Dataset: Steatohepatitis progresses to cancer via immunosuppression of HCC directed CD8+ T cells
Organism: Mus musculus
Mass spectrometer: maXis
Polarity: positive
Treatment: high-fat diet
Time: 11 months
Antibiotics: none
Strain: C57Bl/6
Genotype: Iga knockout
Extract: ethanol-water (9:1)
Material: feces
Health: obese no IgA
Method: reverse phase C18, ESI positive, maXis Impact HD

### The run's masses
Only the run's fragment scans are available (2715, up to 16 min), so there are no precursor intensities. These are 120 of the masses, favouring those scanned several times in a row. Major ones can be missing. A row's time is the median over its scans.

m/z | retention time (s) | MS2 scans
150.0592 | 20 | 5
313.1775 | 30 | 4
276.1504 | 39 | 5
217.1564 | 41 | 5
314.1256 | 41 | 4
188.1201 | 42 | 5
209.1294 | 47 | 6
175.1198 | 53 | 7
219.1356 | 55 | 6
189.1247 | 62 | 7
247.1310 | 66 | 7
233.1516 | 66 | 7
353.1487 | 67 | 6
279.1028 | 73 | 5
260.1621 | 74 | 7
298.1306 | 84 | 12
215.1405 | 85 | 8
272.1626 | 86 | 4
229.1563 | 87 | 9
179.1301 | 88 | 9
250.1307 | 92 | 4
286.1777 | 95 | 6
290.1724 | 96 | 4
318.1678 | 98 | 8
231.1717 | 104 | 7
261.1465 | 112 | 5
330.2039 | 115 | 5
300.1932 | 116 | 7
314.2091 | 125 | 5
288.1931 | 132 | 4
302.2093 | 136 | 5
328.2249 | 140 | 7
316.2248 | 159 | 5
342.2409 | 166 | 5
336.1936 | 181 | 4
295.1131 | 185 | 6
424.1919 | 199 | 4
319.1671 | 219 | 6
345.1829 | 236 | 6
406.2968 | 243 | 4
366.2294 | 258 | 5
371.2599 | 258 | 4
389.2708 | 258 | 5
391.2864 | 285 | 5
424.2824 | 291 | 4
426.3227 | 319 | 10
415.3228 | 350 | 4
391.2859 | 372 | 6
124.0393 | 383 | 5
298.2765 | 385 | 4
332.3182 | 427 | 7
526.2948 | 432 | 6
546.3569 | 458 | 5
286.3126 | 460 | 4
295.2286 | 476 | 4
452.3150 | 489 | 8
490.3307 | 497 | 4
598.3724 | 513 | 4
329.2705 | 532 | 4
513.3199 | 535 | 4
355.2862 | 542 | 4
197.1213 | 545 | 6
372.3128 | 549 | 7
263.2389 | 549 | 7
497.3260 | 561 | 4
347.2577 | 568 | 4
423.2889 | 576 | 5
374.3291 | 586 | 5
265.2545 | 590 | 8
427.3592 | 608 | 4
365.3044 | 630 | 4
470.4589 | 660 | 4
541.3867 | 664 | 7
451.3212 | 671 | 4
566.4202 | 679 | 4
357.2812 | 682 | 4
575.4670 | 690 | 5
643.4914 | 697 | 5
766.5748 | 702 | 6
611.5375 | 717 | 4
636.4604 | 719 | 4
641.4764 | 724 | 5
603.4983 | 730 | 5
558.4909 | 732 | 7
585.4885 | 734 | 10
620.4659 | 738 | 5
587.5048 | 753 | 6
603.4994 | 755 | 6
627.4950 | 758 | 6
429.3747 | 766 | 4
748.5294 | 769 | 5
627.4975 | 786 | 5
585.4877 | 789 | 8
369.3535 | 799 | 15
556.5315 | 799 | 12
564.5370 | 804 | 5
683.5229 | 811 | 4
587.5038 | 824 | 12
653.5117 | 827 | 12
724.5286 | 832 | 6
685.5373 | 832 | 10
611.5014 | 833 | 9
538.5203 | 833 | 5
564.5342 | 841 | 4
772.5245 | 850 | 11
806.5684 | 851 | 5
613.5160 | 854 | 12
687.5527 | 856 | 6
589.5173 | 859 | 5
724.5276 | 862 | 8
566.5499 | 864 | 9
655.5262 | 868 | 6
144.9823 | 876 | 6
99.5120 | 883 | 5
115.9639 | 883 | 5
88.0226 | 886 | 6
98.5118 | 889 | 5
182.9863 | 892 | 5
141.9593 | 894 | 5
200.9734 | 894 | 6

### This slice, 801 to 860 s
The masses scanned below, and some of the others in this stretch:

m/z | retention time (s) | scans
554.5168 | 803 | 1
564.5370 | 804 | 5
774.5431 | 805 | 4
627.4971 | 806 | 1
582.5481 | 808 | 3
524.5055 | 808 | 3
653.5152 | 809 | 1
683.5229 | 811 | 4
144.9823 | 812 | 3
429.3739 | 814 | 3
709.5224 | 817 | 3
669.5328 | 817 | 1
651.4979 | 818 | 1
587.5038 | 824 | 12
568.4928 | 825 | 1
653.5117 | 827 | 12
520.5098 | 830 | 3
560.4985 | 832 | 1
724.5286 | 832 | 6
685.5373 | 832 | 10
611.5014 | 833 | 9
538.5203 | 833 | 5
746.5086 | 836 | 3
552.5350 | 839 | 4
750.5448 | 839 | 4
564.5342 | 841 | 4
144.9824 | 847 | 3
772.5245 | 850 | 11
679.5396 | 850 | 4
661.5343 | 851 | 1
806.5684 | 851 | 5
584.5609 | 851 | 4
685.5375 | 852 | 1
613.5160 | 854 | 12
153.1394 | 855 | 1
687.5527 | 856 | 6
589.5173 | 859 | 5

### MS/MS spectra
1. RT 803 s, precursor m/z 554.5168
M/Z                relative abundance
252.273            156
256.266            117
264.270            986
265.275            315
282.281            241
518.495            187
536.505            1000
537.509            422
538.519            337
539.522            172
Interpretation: Ion C34H68NO4+, likely [M+H]+ of C34H67NO4; structure open. (p = 0.97).
Annotated peaks:
256.266 C16H34NO+
264.270 C18H34N+
282.281 C18H36NO+
518.495 C34H64NO2+ (2 H2O lost)
536.505 C34H66NO3+ (H2O lost)

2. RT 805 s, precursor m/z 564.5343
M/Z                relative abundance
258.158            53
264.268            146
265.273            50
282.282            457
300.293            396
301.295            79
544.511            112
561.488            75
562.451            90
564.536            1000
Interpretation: The fragments point to ceramide: Cer 18:1;O2/18:1, C36H69NO3, [M+H]+.
Annotated peaks:
264.268 C18H34N+
282.282 C18H36NO+
564.536 C36H70NO3+ (precursor)

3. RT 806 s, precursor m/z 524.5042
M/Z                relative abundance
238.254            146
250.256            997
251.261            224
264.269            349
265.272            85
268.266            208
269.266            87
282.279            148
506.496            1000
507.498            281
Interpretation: Fragments are those of a ceramide. Mass fits Cer 33:1;O2, C33H65NO3, as [M+H]+.
Annotated peaks:
238.254 C16H32N+
264.269 C18H34N+
268.266 C17H34NO+
282.279 C18H36NO+
506.496 C33H64NO2+ (H2O lost)

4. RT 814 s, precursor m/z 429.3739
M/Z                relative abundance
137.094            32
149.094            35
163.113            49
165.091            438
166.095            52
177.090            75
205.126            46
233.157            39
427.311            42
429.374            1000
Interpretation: Ion formula C29H49O2+; adduct and structure open. (p = 0.97).
Annotated peaks:
163.113 C11H15O+
165.091 C10H13O2+
177.090 C11H13O2+
429.374 C29H49O2+ (precursor)

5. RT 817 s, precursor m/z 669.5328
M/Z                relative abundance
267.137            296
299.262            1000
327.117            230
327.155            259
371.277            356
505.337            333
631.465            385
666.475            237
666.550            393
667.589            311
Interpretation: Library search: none. No confident formula.

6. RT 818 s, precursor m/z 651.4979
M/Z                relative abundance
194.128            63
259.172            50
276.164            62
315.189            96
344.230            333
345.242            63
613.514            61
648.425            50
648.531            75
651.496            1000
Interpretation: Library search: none. No confident formula.

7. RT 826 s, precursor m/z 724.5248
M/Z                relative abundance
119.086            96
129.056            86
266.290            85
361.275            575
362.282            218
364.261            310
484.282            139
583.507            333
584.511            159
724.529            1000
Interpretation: Ion C41H75NO7P+, likely [M+H]+ of C41H74NO7P; structure open. (p = 0.93). Class: Glycerophospholipids.
Annotated peaks:
119.086 C9H11+
129.056 C6H9O3+
361.275 C23H37O3+
484.282 C25H43NO6P+
583.507 C39H67O3+ (C2H8NO4P lost)
724.529 C41H75NO7P+ (precursor)

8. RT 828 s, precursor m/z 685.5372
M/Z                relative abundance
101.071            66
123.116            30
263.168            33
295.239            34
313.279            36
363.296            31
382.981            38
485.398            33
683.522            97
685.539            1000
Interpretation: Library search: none. No confident formula. Fragments with one fitting formula: 101.071 C4H9N2O+.

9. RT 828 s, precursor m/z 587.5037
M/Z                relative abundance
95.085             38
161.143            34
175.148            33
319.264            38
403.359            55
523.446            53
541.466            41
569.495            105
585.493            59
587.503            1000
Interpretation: Tentative composition C38H67O4+. (p = 0.55).
Annotated peaks:
95.085 C7H11+
175.148 C13H19+
319.264 C21H35O2+
403.359 C27H47O2+ (C11H20O2 lost)
523.446 C36H59O2+
541.466 C36H61O3+ (C2H6O lost)
569.495 C38H65O3+ (H2O lost)
587.503 C38H67O4+ (precursor)
Possible structures for C38H66O4 [M+H]+ (probability):
CCC=CCC=CCC=CCC=CCCC(=O)OC(CCCCCCCCCCCCC)CCCCCCCC(=O)O: 9%
CCCCCC=CCC=CCC=CCC=CCCCCCCCC(=O)OC(CCCCCCCCCCC)CC(=O)O: 8%
CCCCCC=CCC=CCC=CCC=CCCCCCCCC(=O)OC(CCCC)CCCCCCCCC(=O)O: 3%
something else: 80%

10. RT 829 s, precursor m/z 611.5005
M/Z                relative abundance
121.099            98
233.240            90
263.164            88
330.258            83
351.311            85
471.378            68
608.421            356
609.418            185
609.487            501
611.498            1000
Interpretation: Tentative composition C40H67O4+. A better scan would help confirm this.

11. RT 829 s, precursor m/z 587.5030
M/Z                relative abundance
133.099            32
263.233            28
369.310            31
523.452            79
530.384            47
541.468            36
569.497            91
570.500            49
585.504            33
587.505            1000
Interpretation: Tentative composition C38H67O4+. A better scan would help confirm this.

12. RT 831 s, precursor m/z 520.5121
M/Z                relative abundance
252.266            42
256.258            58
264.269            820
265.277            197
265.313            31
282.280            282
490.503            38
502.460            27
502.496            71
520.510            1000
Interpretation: Ion formula C34H66NO2+; adduct and structure open. (p = 1.00). Class: Sphingolipids.
Annotated peaks:
252.266 C17H34N+
264.269 C18H34N+
282.280 C18H36NO+
502.496 C34H64NO+ (H2O lost)
520.510 C34H66NO2+ (precursor)

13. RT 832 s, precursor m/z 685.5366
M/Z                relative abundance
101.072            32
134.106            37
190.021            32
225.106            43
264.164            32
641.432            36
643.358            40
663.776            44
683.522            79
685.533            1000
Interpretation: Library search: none. No confident formula. Fragments with one fitting formula: 101.072 C4H9N2O+.

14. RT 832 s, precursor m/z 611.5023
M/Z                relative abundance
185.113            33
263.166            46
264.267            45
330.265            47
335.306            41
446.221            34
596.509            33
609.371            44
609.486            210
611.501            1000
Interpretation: Tentative composition C40H67O4+. A better scan would help confirm this.

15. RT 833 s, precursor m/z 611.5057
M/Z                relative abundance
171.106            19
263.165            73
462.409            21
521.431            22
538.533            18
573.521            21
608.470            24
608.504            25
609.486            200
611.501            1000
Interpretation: Tentative composition C40H67O4+. A better scan would help confirm this.

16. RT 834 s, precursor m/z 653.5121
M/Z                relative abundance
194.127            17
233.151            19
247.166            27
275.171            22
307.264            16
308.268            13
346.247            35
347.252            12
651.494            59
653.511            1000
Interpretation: Tentative composition C40H70NaO5+. Another ion of the same compound would help confirm this.

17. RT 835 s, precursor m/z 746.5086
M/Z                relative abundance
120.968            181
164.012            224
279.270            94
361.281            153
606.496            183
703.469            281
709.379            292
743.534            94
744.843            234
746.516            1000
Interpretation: Appears at about the same time as scan 7, and together they fit one molecule, C41H74NO7P, as [M+H]+ there and [M+Na]+ here. That would make the ion C41H74NNaO7P+.
Annotated peaks:
120.968 C2H2O4P+
279.270 C19H35O+
703.469 C39H69NaO7P+ (C2H5N lost)
746.516 C41H74NNaO7P+ (precursor)

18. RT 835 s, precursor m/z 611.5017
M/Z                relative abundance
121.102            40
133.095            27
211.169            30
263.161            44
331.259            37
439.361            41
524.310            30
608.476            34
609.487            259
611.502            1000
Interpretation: Tentative composition C40H67O4+. A better scan would help confirm this.

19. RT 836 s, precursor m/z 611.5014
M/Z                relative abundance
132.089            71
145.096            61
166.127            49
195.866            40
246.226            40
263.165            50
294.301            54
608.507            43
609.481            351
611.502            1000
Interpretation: Tentative composition C40H67O4+. A better scan would help confirm this.

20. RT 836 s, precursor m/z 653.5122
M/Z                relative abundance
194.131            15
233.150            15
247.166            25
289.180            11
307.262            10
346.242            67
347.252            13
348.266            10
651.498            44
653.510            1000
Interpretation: Tentative composition C40H70NaO5+. Another ion of the same compound would help confirm this.

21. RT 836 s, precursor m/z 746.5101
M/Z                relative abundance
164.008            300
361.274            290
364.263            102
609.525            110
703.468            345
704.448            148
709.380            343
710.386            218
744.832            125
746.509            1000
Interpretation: Comes out with scan 7, and together they fit one molecule, C41H74NO7P, as [M+H]+ there and [M+Na]+ here. Without that clue: Tentative composition C43H73NO7P+. A better scan would help confirm this.

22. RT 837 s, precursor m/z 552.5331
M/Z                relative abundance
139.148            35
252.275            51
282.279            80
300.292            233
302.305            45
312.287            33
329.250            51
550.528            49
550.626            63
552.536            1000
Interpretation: A weak lead: Cer 35:1;O2, C35H69NO3, [M+H]+. A better scan would help confirm this. (p = 0.59).
Annotated peaks:
139.148 C10H19+
282.279 C18H36NO+
300.292 C18H38NO2+
302.305 C18H40NO2+
312.287 C19H38NO2+
552.536 C35H70NO3+ (precursor)

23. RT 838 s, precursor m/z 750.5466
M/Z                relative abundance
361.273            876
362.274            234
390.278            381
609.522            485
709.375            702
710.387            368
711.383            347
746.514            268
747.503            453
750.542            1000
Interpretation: Tentative composition C43H77NO7P+.

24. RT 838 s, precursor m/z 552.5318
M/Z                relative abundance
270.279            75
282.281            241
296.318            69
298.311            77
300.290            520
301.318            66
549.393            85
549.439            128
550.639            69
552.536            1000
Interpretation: A weak lead: Cer 35:1;O2, C35H69NO3, [M+H]+. A better scan would help confirm this. (p = 0.60).
Annotated peaks:
270.279 C17H36NO+
282.281 C18H36NO+
298.311 C19H40NO+
300.290 C18H38NO2+
552.536 C35H70NO3+ (precursor)

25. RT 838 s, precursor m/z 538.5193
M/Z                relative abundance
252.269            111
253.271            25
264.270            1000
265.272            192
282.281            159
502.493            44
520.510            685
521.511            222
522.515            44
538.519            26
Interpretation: [M+H]+ of Cer 18:1;O2/16:0, C34H67NO3 (rule-based lipid annotation).
Annotated peaks:
252.269 C17H34N+
264.270 C18H34N+
282.281 C18H36NO+
520.510 C34H66NO2+ (H2O lost)
538.519 C34H68NO3+ (precursor)

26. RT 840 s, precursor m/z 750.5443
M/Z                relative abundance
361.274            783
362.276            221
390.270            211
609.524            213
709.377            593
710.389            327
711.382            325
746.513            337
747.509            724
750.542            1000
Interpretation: Tentative composition C43H77NO7P+.

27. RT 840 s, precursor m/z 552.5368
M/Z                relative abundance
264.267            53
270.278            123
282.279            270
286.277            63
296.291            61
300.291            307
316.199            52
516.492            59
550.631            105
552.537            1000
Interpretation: A weak lead: Cer 35:1;O2, C35H69NO3, [M+H]+. (p = 0.64).
Annotated peaks:
264.267 C18H34N+
270.278 C17H36NO+
282.279 C18H36NO+
286.277 C17H36NO2+
300.291 C18H38NO2+
552.537 C35H70NO3+ (precursor)

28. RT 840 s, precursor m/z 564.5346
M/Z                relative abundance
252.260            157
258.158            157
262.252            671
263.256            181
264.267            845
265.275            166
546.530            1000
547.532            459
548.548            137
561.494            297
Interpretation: Ion C36H70NO3+, likely [M+H]+ of C36H69NO3; structure open. A better scan would help confirm this. (p = 0.84).
Annotated peaks:
262.252 C18H32N+
264.267 C18H34N+
546.530 C36H68NO2+ (H2O lost)

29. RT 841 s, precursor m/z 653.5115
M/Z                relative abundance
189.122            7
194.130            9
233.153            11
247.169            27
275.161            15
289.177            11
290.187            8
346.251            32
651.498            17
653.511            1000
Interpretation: Tentative composition C40H70NaO5+. Another ion of the same compound would help confirm this. (p = 0.63).
Annotated peaks:
275.161 C15H24NaO3+
289.177 C16H26NaO3+
653.511 C40H70NaO5+ (precursor)

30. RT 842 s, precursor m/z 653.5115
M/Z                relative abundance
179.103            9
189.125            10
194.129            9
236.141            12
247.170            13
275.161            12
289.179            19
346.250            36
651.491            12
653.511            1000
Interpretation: Tentative composition C40H70NaO5+. Another ion of the same compound would help confirm this. (p = 0.64).
Annotated peaks:
179.103 C9H16NaO2+
189.125 C11H18NaO+
247.170 C16H23O2+
275.161 C15H24NaO3+
653.511 C40H70NaO5+ (precursor)

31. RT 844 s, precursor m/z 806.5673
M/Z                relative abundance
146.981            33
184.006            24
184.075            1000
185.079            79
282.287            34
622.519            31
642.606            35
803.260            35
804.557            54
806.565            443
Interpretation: Ion C46H81NO8P+, likely [M+H]+ of C46H80NO8P; structure open. (p = 0.74)

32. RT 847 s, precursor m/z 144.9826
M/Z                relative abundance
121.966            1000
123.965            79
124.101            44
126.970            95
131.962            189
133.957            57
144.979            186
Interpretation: Reads as inorganic or metal-containing ion. (p = 0.80)

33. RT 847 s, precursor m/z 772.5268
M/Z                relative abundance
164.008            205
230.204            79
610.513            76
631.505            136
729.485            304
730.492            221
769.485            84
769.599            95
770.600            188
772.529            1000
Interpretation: Tentative composition C43H76NNaO7P+. (p = 0.56).
Annotated peaks:
164.008 C2H8NNaO4P+
631.505 C41H68NaO3+ (C2H8NO4P lost)
729.485 C41H71NaO7P+ (C2H5N lost)
772.529 C43H76NNaO7P+ (precursor)

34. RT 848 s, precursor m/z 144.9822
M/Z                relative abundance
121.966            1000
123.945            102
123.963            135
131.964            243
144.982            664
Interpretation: Reads as inorganic or metal-containing ion. (p = 0.80)

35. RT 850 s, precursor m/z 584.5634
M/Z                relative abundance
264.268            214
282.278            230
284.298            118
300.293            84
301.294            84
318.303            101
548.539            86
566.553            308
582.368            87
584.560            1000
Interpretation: Ion formula C36H74NO4+; adduct and structure open.

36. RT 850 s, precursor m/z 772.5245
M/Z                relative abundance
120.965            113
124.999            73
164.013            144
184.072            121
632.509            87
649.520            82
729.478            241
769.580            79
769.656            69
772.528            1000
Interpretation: A weak lead: PE O-38:6, C43H76NO7P, [M+Na]+. Another ion of the same compound would help confirm this. (p = 0.69).
Annotated peaks:
729.478 C41H71NaO7P+ (C2H5N lost)
772.528 C43H76NNaO7P+ (precursor)

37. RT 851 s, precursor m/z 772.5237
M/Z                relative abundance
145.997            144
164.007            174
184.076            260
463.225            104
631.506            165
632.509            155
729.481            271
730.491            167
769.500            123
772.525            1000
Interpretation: Tentative composition C43H76NNaO7P+. Another ion of the same compound would help confirm this. (p = 0.59).
Annotated peaks:
145.997 C2H6NNaO3P+
164.007 C2H8NNaO4P+
184.076 C12H10NO+
631.506 C41H68NaO3+ (C2H8NO4P lost)
729.481 C41H71NaO7P+ (C2H5N lost)
772.525 C43H76NNaO7P+ (precursor)

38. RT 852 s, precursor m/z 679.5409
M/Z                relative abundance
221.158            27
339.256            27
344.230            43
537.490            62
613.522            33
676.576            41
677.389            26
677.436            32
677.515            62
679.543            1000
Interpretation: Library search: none. No confident formula.

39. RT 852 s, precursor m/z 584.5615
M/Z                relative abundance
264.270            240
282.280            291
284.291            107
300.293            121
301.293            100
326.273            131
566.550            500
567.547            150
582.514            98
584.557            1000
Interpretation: Tentative composition C36H74NO4+. (p = 0.84).
Annotated peaks:
264.270 C18H34N+
282.280 C18H36NO+
566.550 C36H72NO3+ (H2O lost)
584.557 C36H74NO4+ (precursor)

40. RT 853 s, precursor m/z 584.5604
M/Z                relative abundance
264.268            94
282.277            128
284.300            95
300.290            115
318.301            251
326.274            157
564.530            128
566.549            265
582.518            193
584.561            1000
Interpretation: Tentative composition C36H74NO4+. A better scan would help confirm this.

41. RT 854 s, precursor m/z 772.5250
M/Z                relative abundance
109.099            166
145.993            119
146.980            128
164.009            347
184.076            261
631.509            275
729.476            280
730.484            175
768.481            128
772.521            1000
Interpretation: Tentative composition C43H76NNaO7P+. (p = 0.85). Class: Glycerophospholipids. Another ion of the same compound would help confirm this.
Annotated peaks:
184.076 C12H10NO+
730.484 C40H70NNaO7P+ (C3H6 lost)
772.521 C43H76NNaO7P+ (precursor)

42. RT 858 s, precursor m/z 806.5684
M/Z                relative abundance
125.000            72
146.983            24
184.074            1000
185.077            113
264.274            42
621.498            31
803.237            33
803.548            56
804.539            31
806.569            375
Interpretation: Ion C46H81NO8P+, likely [M+H]+ of C46H80NO8P; structure open. (p = 0.90). Class: Glycerophospholipids.
Annotated peaks:
125.000 C2H6O4P+
806.569 C46H81NO8P+ (precursor)

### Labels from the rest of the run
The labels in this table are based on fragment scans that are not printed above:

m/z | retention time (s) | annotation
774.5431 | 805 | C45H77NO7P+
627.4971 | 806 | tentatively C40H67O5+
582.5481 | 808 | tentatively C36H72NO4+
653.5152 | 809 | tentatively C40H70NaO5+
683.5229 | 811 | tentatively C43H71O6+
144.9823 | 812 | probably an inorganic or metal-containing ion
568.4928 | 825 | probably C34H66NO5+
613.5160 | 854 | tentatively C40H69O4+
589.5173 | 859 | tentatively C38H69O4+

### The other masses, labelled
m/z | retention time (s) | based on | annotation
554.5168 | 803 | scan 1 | probably C34H67NO4 [M+H]+
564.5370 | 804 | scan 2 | Cer 18:1;O2/18:1, C36H69NO3 [M+H]+
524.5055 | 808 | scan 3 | Cer 33:1;O2, C33H65NO3 [M+H]+
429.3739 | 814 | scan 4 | C29H49O2+
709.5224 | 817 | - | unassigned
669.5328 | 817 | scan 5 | unassigned
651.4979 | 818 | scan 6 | unassigned
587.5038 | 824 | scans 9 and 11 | tentatively C38H67O4+
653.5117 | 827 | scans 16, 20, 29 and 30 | tentatively C40H70NaO5+
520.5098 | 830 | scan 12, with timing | probably [M+H-H2O]+ of the molecule that gives 538.5203 (Cer 18:1;O2/16:0)
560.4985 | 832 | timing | probably [M+Na]+ of the molecule that gives 538.5203 (Cer 18:1;O2/16:0)
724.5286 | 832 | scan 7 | probably C41H74NO7P [M+H]+
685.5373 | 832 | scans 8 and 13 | unassigned
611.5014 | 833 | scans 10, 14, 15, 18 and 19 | tentatively C40H67O4+
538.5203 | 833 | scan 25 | Cer 18:1;O2/16:0, C34H67NO3 [M+H]+
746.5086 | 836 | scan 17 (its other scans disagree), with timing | probably [M+Na]+ of the molecule that gives 724.5286 (C41H74NO7P)
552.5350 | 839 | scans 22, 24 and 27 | tentatively Cer 35:1;O2, C35H69NO3 [M+H]+
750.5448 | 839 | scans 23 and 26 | tentatively C43H77NO7P+
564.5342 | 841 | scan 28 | probably C36H69NO3 [M+H]+
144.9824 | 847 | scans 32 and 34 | probably an inorganic or metal-containing ion
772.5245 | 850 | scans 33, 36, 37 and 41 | tentatively PE O-38:6, C43H76NO7P [M+Na]+
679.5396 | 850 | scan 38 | unassigned
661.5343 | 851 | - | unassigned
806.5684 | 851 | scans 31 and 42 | probably C46H80NO8P [M+H]+
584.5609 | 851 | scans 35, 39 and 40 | probably C36H74NO4+
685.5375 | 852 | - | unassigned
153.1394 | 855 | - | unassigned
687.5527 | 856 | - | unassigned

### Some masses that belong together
- At 832 s, 2 masses probably come from one molecule, C41H74NO7P: 724.5286 [M+H]+ and 746.5086 [M+Na]+.
- At 833 s, 3 masses probably come from one molecule, Cer 18:1;O2/16:0 (C34H67NO3): 538.5203 [M+H]+, 560.4985 [M+Na]+ and 520.5098 [M+H-H2O]+.